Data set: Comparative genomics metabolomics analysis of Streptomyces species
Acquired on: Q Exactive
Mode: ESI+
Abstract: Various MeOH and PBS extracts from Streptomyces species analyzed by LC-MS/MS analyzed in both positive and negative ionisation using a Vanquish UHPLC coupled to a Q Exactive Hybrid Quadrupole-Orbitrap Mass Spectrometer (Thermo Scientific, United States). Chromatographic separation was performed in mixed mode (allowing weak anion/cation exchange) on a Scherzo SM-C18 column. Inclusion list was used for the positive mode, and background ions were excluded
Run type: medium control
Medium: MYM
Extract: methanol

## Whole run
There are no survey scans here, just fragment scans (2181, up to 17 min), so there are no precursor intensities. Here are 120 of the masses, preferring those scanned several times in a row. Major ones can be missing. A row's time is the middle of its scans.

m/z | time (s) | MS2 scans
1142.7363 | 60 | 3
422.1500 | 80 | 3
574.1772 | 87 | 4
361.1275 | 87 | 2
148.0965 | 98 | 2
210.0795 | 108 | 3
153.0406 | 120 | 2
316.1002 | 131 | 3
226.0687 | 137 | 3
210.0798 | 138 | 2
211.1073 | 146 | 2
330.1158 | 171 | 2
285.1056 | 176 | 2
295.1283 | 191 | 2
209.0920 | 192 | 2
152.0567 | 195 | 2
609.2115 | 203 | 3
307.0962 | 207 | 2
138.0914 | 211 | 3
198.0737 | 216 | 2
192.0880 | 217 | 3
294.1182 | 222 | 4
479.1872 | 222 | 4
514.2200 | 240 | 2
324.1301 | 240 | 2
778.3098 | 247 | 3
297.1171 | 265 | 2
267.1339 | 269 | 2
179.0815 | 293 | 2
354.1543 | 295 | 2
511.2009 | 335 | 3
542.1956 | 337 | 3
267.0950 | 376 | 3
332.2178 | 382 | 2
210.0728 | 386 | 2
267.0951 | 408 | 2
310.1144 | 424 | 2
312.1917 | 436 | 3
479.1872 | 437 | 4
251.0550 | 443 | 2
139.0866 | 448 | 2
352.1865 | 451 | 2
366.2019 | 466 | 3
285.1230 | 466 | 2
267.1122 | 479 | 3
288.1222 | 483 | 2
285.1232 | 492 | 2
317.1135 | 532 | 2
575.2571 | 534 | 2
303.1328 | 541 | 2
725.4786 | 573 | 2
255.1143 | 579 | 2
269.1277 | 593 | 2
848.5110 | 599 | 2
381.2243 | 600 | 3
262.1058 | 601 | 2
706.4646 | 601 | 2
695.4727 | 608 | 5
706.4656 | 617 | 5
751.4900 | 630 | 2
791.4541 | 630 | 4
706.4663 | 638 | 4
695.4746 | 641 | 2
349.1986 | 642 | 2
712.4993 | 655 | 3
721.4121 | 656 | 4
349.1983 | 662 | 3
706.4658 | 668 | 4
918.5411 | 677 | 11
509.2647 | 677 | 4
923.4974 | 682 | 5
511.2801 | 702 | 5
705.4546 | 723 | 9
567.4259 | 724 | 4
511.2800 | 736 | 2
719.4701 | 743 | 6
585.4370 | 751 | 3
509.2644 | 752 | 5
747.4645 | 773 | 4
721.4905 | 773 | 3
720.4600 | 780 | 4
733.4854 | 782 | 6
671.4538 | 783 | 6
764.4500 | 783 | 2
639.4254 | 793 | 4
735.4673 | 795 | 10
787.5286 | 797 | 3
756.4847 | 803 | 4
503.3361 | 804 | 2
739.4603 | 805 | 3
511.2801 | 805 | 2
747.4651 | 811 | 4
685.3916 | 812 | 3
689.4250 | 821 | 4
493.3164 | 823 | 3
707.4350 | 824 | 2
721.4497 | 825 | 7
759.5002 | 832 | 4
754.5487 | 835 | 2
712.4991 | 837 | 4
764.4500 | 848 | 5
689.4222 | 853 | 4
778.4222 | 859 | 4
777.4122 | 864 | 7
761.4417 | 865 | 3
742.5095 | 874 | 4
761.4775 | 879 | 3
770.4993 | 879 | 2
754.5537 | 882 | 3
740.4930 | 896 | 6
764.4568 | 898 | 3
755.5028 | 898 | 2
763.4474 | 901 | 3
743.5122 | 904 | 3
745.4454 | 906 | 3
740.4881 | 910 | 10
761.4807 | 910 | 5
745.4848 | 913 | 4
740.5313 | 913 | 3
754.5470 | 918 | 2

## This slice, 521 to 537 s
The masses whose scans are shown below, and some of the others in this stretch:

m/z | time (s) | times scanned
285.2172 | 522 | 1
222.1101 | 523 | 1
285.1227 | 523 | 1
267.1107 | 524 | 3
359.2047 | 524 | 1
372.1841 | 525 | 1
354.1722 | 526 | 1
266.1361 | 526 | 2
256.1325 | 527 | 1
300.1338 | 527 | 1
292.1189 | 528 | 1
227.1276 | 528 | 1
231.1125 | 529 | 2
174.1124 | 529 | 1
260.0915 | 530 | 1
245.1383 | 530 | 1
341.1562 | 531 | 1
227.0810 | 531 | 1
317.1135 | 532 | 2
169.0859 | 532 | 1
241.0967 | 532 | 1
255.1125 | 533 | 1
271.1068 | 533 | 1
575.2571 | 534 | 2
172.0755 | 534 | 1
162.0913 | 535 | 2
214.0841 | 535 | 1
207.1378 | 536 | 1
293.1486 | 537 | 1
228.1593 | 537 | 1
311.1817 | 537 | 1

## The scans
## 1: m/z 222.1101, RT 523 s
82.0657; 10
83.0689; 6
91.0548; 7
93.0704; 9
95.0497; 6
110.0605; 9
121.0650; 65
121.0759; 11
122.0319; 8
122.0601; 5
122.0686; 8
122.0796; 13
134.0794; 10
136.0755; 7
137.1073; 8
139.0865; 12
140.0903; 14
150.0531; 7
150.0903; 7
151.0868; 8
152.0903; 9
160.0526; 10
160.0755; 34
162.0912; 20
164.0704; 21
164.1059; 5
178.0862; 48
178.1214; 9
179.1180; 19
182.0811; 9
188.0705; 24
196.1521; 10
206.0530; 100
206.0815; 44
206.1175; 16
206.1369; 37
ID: Ion formula probably C10H17NNaO3+. This ion alone may not settle the call. Some main peaks are unassigned, so the spectrum may be mixed.

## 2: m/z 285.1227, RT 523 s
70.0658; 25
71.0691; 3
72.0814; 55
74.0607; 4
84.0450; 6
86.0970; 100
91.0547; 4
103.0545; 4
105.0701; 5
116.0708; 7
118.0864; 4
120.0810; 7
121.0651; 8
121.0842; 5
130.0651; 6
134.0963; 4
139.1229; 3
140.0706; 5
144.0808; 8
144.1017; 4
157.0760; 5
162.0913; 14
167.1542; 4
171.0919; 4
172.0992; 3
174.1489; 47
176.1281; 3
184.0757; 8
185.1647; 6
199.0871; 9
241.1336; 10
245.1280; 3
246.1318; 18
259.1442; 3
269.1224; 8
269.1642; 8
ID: Ion formula probably C16H17N2O3+. A better scan would help confirm this.

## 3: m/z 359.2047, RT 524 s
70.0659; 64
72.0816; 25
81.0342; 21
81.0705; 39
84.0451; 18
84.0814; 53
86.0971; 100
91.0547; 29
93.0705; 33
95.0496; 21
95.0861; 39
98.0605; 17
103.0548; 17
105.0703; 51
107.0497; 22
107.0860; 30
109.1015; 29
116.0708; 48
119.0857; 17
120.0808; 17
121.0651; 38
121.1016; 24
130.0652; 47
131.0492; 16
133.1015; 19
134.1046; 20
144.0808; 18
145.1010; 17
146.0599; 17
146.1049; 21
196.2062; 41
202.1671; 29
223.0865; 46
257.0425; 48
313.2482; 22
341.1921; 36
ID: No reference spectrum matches. No confident formula. By mass alone: 146.0599 C9H8NO+, 145.1010 C11H13+, 144.0808 C10H10N+, 133.1015 C10H13+, 130.0652 C9H8N+, 121.1016 C9H13+, 121.0651 C8H9O+, 120.0808 C8H10N+, 119.0857 C9H11+, 116.0708 C5H10NO2+, 109.1015 C8H13+, 107.0860 C8H11+, 107.0497 C7H7O+, 105.0703 C8H9+, 103.0548 C8H7+, 98.0605 C5H8NO+, 95.0861 C7H11+, 95.0496 C6H7O+, 93.0705 C7H9+, 91.0547 C7H7+, 86.0971 C5H12N+, 84.0814 C5H10N+, 84.0451 C4H6NO+, 81.0705 C6H9+.

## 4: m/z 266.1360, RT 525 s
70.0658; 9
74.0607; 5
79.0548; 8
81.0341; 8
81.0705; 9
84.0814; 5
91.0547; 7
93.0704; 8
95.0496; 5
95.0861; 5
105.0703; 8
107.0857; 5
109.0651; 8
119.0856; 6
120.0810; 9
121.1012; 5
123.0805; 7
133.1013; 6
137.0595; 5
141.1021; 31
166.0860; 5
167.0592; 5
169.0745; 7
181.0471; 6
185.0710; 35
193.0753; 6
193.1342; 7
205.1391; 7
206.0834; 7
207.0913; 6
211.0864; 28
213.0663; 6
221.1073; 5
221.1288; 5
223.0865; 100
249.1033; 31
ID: Ion formula probably C12H21NNaO4+. A better scan would help confirm this. Some main peaks are unassigned, so the spectrum may be mixed.

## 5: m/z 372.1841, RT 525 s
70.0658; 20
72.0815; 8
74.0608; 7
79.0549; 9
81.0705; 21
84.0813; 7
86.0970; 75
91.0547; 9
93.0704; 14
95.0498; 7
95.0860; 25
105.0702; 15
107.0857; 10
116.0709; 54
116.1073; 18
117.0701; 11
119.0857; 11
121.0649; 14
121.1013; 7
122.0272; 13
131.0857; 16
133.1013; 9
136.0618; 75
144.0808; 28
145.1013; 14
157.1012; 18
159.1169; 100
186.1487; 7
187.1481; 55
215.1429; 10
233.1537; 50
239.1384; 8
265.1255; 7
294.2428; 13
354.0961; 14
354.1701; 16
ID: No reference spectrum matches. No confident formula. By mass alone: 159.1169 C12H15+, 157.1012 C12H13+, 145.1013 C11H13+, 144.0808 C10H10N+, 136.0618 C5H6N5+, 133.1013 C10H13+, 131.0857 C10H11+, 121.1013 C9H13+, 121.0649 C8H9O+, 119.0857 C9H11+, 117.0701 C9H9+, 116.1073 C6H14NO+, 116.0709 C5H10NO2+, 107.0857 C8H11+, 105.0702 C8H9+, 95.0860 C7H11+, 95.0498 C6H7O+, 93.0704 C7H9+, 91.0547 C7H7+, 86.0970 C5H12N+, 84.0813 C5H10N+, 81.0705 C6H9+, 79.0549 C6H7+.

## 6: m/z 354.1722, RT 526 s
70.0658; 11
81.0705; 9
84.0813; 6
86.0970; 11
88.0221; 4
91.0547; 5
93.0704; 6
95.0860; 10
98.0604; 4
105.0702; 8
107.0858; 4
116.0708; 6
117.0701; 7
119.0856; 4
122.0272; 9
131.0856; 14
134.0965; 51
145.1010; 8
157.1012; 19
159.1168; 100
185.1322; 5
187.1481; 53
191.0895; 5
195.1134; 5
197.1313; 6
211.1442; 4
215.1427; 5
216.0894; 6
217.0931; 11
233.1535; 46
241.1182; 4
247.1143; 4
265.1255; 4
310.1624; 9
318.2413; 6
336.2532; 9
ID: Likely formula C18H27NO4S ([M+H]+, ion C18H28NO4S+).
Peak formulas, by exact mass: 70.0658 C4H8N+; 81.0705 C6H9+; 84.0813 C5H10N+; 86.0970 C5H12N+; 88.0221 C3H6NS+; 91.0547 C7H7+; 93.0704 C7H9+; 95.0860 C7H11+; 105.0702 C8H9+; 107.0858 C8H11+; 116.0708 C5H10NO2+; 117.0701 C9H9+; 119.0856 C9H11+; 122.0272 C3H8NO2S+; 131.0856 C10H11+; 134.0965 C9H12N+; 145.1010 C11H13+; 157.1012 C12H13+; 159.1168 C12H15+; 185.1322 C14H17+; 187.1481 C14H19+; 191.0895 C12H15S+; 215.1427 C15H19O+; 217.0931 C13H15NS+•; 233.1535 C15H21O2+; 265.1255 C15H21O2S+ (loss of C3H7NO2)

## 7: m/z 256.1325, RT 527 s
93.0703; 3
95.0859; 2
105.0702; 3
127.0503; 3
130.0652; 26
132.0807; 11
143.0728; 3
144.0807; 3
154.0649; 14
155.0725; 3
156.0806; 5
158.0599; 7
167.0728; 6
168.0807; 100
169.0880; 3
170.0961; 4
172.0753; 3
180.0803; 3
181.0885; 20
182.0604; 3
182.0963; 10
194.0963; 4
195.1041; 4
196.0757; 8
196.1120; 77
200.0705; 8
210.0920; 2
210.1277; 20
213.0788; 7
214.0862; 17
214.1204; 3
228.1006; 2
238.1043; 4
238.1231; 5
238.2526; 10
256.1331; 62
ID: Ion formula C16H18NO2+; adduct and structure open.
Peak formulas, by exact mass: 130.0652 C9H8N+; 132.0807 C9H10N+; 154.0649 C11H8N+; 156.0806 C11H10N+; 158.0599 C10H8NO+ (loss of C6H10O); 168.0807 C12H10N+ (loss of C4H8O2); 170.0961 C12H12N+ (loss of C4H6O2); 181.0885 C13H11N+•; 182.0963 C13H12N+ (loss of C3H6O2); 196.0757 C13H10NO+ (loss of C3H8O); 196.1120 C14H14N+ (loss of C2H4O2); 200.0705 C12H10NO2+ (loss of C4H8); 210.1277 C15H16N+ (loss of CH2O2); 214.0862 C13H12NO2+ (loss of C3H6); 238.1231 C16H16NO+ (loss of H2O); 256.1331 C16H18NO2+ (precursor)

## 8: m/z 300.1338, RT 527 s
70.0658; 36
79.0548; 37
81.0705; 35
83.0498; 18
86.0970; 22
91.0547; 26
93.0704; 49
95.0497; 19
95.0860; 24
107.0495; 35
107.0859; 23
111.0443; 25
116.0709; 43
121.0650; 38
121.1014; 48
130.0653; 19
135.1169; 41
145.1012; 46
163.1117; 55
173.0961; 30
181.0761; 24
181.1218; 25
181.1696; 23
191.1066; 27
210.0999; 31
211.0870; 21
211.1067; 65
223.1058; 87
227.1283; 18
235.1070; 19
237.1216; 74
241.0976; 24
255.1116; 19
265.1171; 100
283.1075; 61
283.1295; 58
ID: Ion formula probably C16H18N3O3+. A better scan would help confirm this.
Peak formulas, by exact mass: 70.0658 C4H8N+; 79.0548 C6H7+; 81.0705 C6H9+; 83.0498 C5H7O+; 86.0970 C5H12N+; 91.0547 C7H7+; 93.0704 C7H9+; 95.0497 C6H7O+; 95.0860 C7H11+; 107.0495 C7H7O+; 107.0859 C8H11+; 111.0443 C6H7O2+; 116.0709 C5H10NO2+; 121.0650 C8H9O+; 121.1014 C9H13+; 130.0653 C9H8N+; 135.1169 C10H15+; 145.1012 C11H13+; 163.1117 C11H15O+; 173.0961 C12H13O+; 181.0761 C12H9N2+; 191.1066 C12H15O2+; 210.0999 C10H14N2O3+•; 211.0870 C13H11N2O+ (loss of C3H7NO2); 241.0976 C14H13N2O2+ (loss of C2H5NO); 283.1075 C16H15N2O3+ (loss of NH3)

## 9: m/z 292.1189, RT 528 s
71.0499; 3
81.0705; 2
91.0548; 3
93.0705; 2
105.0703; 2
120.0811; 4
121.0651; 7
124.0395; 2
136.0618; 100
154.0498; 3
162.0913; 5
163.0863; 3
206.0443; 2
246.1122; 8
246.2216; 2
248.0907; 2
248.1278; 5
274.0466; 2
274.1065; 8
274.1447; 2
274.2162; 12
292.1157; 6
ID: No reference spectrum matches. Formula candidates: C16H14N5O+, score 0.16. By mass alone: 136.0618 C5H6N5+, 121.0651 C8H9O+.

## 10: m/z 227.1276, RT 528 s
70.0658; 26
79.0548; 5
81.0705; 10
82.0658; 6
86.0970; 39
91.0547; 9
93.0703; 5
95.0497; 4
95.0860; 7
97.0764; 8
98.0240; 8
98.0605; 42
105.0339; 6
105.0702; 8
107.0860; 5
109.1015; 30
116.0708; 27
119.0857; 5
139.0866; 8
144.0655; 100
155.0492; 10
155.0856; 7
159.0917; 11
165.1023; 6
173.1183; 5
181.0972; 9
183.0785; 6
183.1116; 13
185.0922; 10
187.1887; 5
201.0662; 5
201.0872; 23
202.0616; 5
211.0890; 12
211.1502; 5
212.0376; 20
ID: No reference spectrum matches. No confident formula. By mass alone: 165.1023 C9H13N2O+, 159.0917 C10H11N2+, 109.1015 C8H13+, 107.0860 C8H11+, 105.0702 C8H9+, 97.0764 C5H9N2+, 95.0860 C7H11+, 93.0703 C7H9+, 91.0547 C7H7+, 86.0970 C5H12N+, 82.0658 C5H8N+, 81.0705 C6H9+.

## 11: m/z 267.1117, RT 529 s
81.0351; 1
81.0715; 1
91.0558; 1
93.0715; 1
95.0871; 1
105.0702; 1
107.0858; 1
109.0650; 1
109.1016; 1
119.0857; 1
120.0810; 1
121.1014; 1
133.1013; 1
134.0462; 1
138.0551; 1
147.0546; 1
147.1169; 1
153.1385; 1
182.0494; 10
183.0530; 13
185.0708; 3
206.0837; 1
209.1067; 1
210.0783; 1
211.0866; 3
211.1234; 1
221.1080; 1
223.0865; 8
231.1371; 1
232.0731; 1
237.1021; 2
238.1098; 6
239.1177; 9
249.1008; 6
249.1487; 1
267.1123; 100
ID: Reads as calcium adduct ion (CaC10H22NO3Na+).

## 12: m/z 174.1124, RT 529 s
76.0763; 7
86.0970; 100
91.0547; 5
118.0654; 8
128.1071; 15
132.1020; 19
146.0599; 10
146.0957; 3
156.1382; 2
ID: Tentatively N-acetyl-l-leucine, CC(=O)NC(CC(C)C)C(=O)O or a related isomer (C8H15NO3, [M+H]+). Class: Carboxylic acids and derivatives.
Peak formulas, by exact mass: 76.0763 C3H10NO+ (loss of C5H6O2); 86.0970 C5H12N+ (loss of C3H4O3); 91.0547 C7H7+; 128.1071 C7H14NO+ (loss of CH2O2); 132.1020 C6H14NO2+ (loss of C2H2O)

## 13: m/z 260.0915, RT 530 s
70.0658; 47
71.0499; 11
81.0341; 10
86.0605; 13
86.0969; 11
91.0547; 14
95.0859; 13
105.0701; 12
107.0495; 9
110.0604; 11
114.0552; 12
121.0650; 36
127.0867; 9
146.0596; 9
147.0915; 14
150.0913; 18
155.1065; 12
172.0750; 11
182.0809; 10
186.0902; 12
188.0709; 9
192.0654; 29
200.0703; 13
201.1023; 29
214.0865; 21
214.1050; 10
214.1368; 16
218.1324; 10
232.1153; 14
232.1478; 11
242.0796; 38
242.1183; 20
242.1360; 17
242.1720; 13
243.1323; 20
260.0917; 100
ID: Ion formula probably C14H14NO4+.

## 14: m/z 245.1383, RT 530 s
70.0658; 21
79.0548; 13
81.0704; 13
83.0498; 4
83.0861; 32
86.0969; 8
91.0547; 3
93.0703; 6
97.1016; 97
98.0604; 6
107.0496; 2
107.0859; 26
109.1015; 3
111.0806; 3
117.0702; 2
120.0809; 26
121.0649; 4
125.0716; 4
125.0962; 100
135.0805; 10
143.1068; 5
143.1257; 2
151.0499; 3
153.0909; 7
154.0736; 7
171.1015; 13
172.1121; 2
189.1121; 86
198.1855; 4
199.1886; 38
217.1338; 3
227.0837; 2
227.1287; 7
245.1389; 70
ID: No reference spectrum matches. No confident formula. Neutral losses: C6H10O5 to 83.0861. By mass alone: 171.1015 C9H15O3+, 143.1068 C8H15O2+, 125.0962 C8H13O+, 120.0809 C8H10N+, 107.0859 C8H11+, 98.0604 C5H8NO+, 97.1016 C7H13+, 93.0703 C7H9+, 86.0969 C5H12N+, 83.0861 C6H11+, 81.0704 C6H9+, 79.0548 C6H7+, 70.0658 C4H8N+.

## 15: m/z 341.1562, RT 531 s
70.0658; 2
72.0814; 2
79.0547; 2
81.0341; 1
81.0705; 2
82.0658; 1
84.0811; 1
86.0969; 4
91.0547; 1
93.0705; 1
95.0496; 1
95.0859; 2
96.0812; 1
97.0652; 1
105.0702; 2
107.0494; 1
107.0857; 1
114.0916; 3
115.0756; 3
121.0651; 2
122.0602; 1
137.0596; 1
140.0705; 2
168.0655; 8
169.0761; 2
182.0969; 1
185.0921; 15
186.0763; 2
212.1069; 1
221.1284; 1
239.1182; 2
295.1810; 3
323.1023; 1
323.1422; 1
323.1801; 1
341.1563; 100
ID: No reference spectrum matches. No confident formula. By mass alone: 140.0705 C7H10NO2+, 122.0602 C7H8NO+, 121.0651 C8H9O+, 115.0756 C6H11O2+, 114.0916 C6H12NO+, 107.0857 C8H11+, 107.0494 C7H7O+, 105.0702 C8H9+, 97.0652 C6H9O+, 96.0812 C6H10N+, 95.0859 C7H11+, 95.0496 C6H7O+, 93.0705 C7H9+, 91.0547 C7H7+, 86.0969 C5H12N+, 84.0811 C5H10N+, 82.0658 C5H8N+, 81.0705 C6H9+, 81.0341 C5H5O+, 79.0547 C6H7+, 72.0814 C4H10N+.

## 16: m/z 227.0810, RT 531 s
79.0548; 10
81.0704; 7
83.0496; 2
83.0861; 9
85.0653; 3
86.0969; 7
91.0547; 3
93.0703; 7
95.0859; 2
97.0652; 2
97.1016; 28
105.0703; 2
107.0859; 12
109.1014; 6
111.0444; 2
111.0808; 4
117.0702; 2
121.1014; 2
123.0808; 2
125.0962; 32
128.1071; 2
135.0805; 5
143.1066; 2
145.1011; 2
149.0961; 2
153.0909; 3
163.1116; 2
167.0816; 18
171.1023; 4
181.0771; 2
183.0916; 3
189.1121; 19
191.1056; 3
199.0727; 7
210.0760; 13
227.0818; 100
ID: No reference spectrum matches. No confident formula. By mass alone: 149.0961 C10H13O+, 135.0805 C9H11O+, 123.0808 C8H11O+, 117.0702 C9H9+, 111.0808 C7H11O+, 111.0444 C6H7O2+, 107.0859 C8H11+, 105.0703 C8H9+, 97.0652 C6H9O+, 95.0859 C7H11+, 93.0703 C7H9+, 91.0547 C7H7+, 86.0969 C5H12N+, 85.0653 C5H9O+, 83.0496 C5H7O+, 81.0704 C6H9+, 79.0548 C6H7+.

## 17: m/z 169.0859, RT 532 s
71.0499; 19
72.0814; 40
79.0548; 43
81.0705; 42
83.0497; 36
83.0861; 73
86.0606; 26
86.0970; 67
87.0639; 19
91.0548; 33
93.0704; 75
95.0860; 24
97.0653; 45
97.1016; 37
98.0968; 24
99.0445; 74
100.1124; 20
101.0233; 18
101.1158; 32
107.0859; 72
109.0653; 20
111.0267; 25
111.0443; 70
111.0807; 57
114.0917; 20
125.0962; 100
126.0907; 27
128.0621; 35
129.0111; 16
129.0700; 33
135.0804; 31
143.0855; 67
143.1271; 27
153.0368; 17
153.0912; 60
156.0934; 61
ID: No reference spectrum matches. No confident formula. Neutral losses: CO2 to 125.0962, C2H4O2 to 109.0653, C2H2O3 to 95.0860, C3H2O3 to 83.0861. By mass alone: 153.0912 C9H13O2+, 135.0804 C9H11O+, 125.0962 C8H13O+, 111.0807 C7H11O+, 111.0443 C6H7O2+, 109.0653 C7H9O+, 107.0859 C8H11+, 101.0233 C4H5O3+, 99.0445 C5H7O2+, 97.1016 C7H13+, 97.0653 C6H9O+, 95.0860 C7H11+, 93.0704 C7H9+, 91.0548 C7H7+, 83.0861 C6H11+, 83.0497 C5H7O+, 81.0705 C6H9+, 79.0548 C6H7+.

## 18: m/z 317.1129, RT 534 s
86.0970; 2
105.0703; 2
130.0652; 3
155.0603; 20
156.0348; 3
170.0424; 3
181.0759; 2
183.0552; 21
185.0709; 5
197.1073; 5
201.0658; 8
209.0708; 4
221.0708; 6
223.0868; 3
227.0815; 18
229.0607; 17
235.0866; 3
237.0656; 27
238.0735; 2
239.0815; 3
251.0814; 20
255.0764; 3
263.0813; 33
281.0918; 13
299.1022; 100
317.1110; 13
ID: Likely formula C16H16N2O5 ([M+H]+, ion C16H17N2O5+).
Peak formulas, by exact mass: 155.0603 C10H7N2+; 183.0552 C11H7N2O+; 185.0709 C11H9N2O+; 197.1073 C13H13N2+; 201.0658 C11H9N2O2+; 221.0708 C14H9N2O+; 227.0815 C13H11N2O2+ (loss of C3H6O3); 229.0607 C12H9N2O3+ (loss of C4H8O2); 237.0656 C14H9N2O2+; 251.0814 C15H11N2O2+; 263.0813 C16H11N2O2+ (loss of 3 H2O); 281.0918 C16H13N2O3+ (loss of 2 H2O); 299.1022 C16H15N2O4+ (loss of H2O); 317.1110 C16H17N2O5+ (precursor)

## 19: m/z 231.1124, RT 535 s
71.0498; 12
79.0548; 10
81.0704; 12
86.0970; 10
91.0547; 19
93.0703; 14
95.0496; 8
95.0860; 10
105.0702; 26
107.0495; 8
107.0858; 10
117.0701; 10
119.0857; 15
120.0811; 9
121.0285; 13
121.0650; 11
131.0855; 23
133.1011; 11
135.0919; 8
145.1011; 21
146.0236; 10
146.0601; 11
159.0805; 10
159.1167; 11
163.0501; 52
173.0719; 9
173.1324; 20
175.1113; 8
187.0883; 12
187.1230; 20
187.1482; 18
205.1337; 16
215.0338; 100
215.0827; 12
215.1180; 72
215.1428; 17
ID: Ion formula probably C13H15N2O2+. A better scan would help confirm this.
Peak formulas, by exact mass: 71.0498 C4H7O+; 79.0548 C6H7+; 81.0704 C6H9+; 91.0547 C7H7+; 93.0703 C7H9+; 95.0496 C6H7O+; 95.0860 C7H11+; 105.0702 C8H9+; 107.0495 C7H7O+; 107.0858 C8H11+; 117.0701 C9H9+; 119.0857 C9H11+; 120.0811 C8H10N+; 121.0285 C7H5O2+; 121.0650 C8H9O+; 131.0855 C10H11+; 133.1011 C10H13+ (loss of C3H2N2O2); 135.0919 C8H11N2+ (loss of C5H4O2); 145.1011 C11H13+ (loss of C2H2N2O2); 146.0601 C9H8NO+ (loss of C4H7NO); 159.0805 C11H11O+ (loss of C2H4N2O); 159.1167 C12H15+ (loss of CN2O2); 163.0501 C8H7N2O2+ (loss of C5H8); 173.0719 C10H9N2O+ (loss of C3H6O); 175.1113 C12H15O+ (loss of CN2O); 187.1230 C12H15N2+ (loss of CO2); 215.0827 C12H11N2O2+ (loss of CH4)

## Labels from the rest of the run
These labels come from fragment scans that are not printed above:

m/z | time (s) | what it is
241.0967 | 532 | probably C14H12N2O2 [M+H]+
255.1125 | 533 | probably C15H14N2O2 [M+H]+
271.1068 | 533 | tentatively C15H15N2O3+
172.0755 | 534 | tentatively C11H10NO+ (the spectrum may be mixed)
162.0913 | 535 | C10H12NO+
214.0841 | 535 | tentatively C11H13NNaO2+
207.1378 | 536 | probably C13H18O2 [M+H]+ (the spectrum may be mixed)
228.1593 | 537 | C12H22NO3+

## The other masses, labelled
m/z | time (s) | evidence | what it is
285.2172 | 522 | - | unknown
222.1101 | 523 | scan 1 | tentatively C10H17NNaO3+ (the spectrum may be mixed)
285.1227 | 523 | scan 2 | tentatively C16H17N2O3+
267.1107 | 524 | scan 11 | probably a calcium adduct ion
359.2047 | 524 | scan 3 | unknown
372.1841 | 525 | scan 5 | unknown
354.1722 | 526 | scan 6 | probably C18H27NO4S [M+H]+
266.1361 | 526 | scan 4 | tentatively C12H21NNaO4+ (the spectrum may be mixed)
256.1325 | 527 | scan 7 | C16H18NO2+
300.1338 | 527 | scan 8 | tentatively C16H18N3O3+
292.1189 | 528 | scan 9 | unknown
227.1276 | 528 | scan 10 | unknown
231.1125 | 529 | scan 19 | tentatively C13H15N2O2+
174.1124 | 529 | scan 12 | tentatively N-acetyl-l-leucine or an isomer, C8H15NO3 [M+H]+
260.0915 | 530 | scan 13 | tentatively C14H14NO4+
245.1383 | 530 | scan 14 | unknown
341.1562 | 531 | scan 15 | unknown
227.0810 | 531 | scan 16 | unknown
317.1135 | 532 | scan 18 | probably C16H16N2O5 [M+H]+
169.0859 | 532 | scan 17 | unknown
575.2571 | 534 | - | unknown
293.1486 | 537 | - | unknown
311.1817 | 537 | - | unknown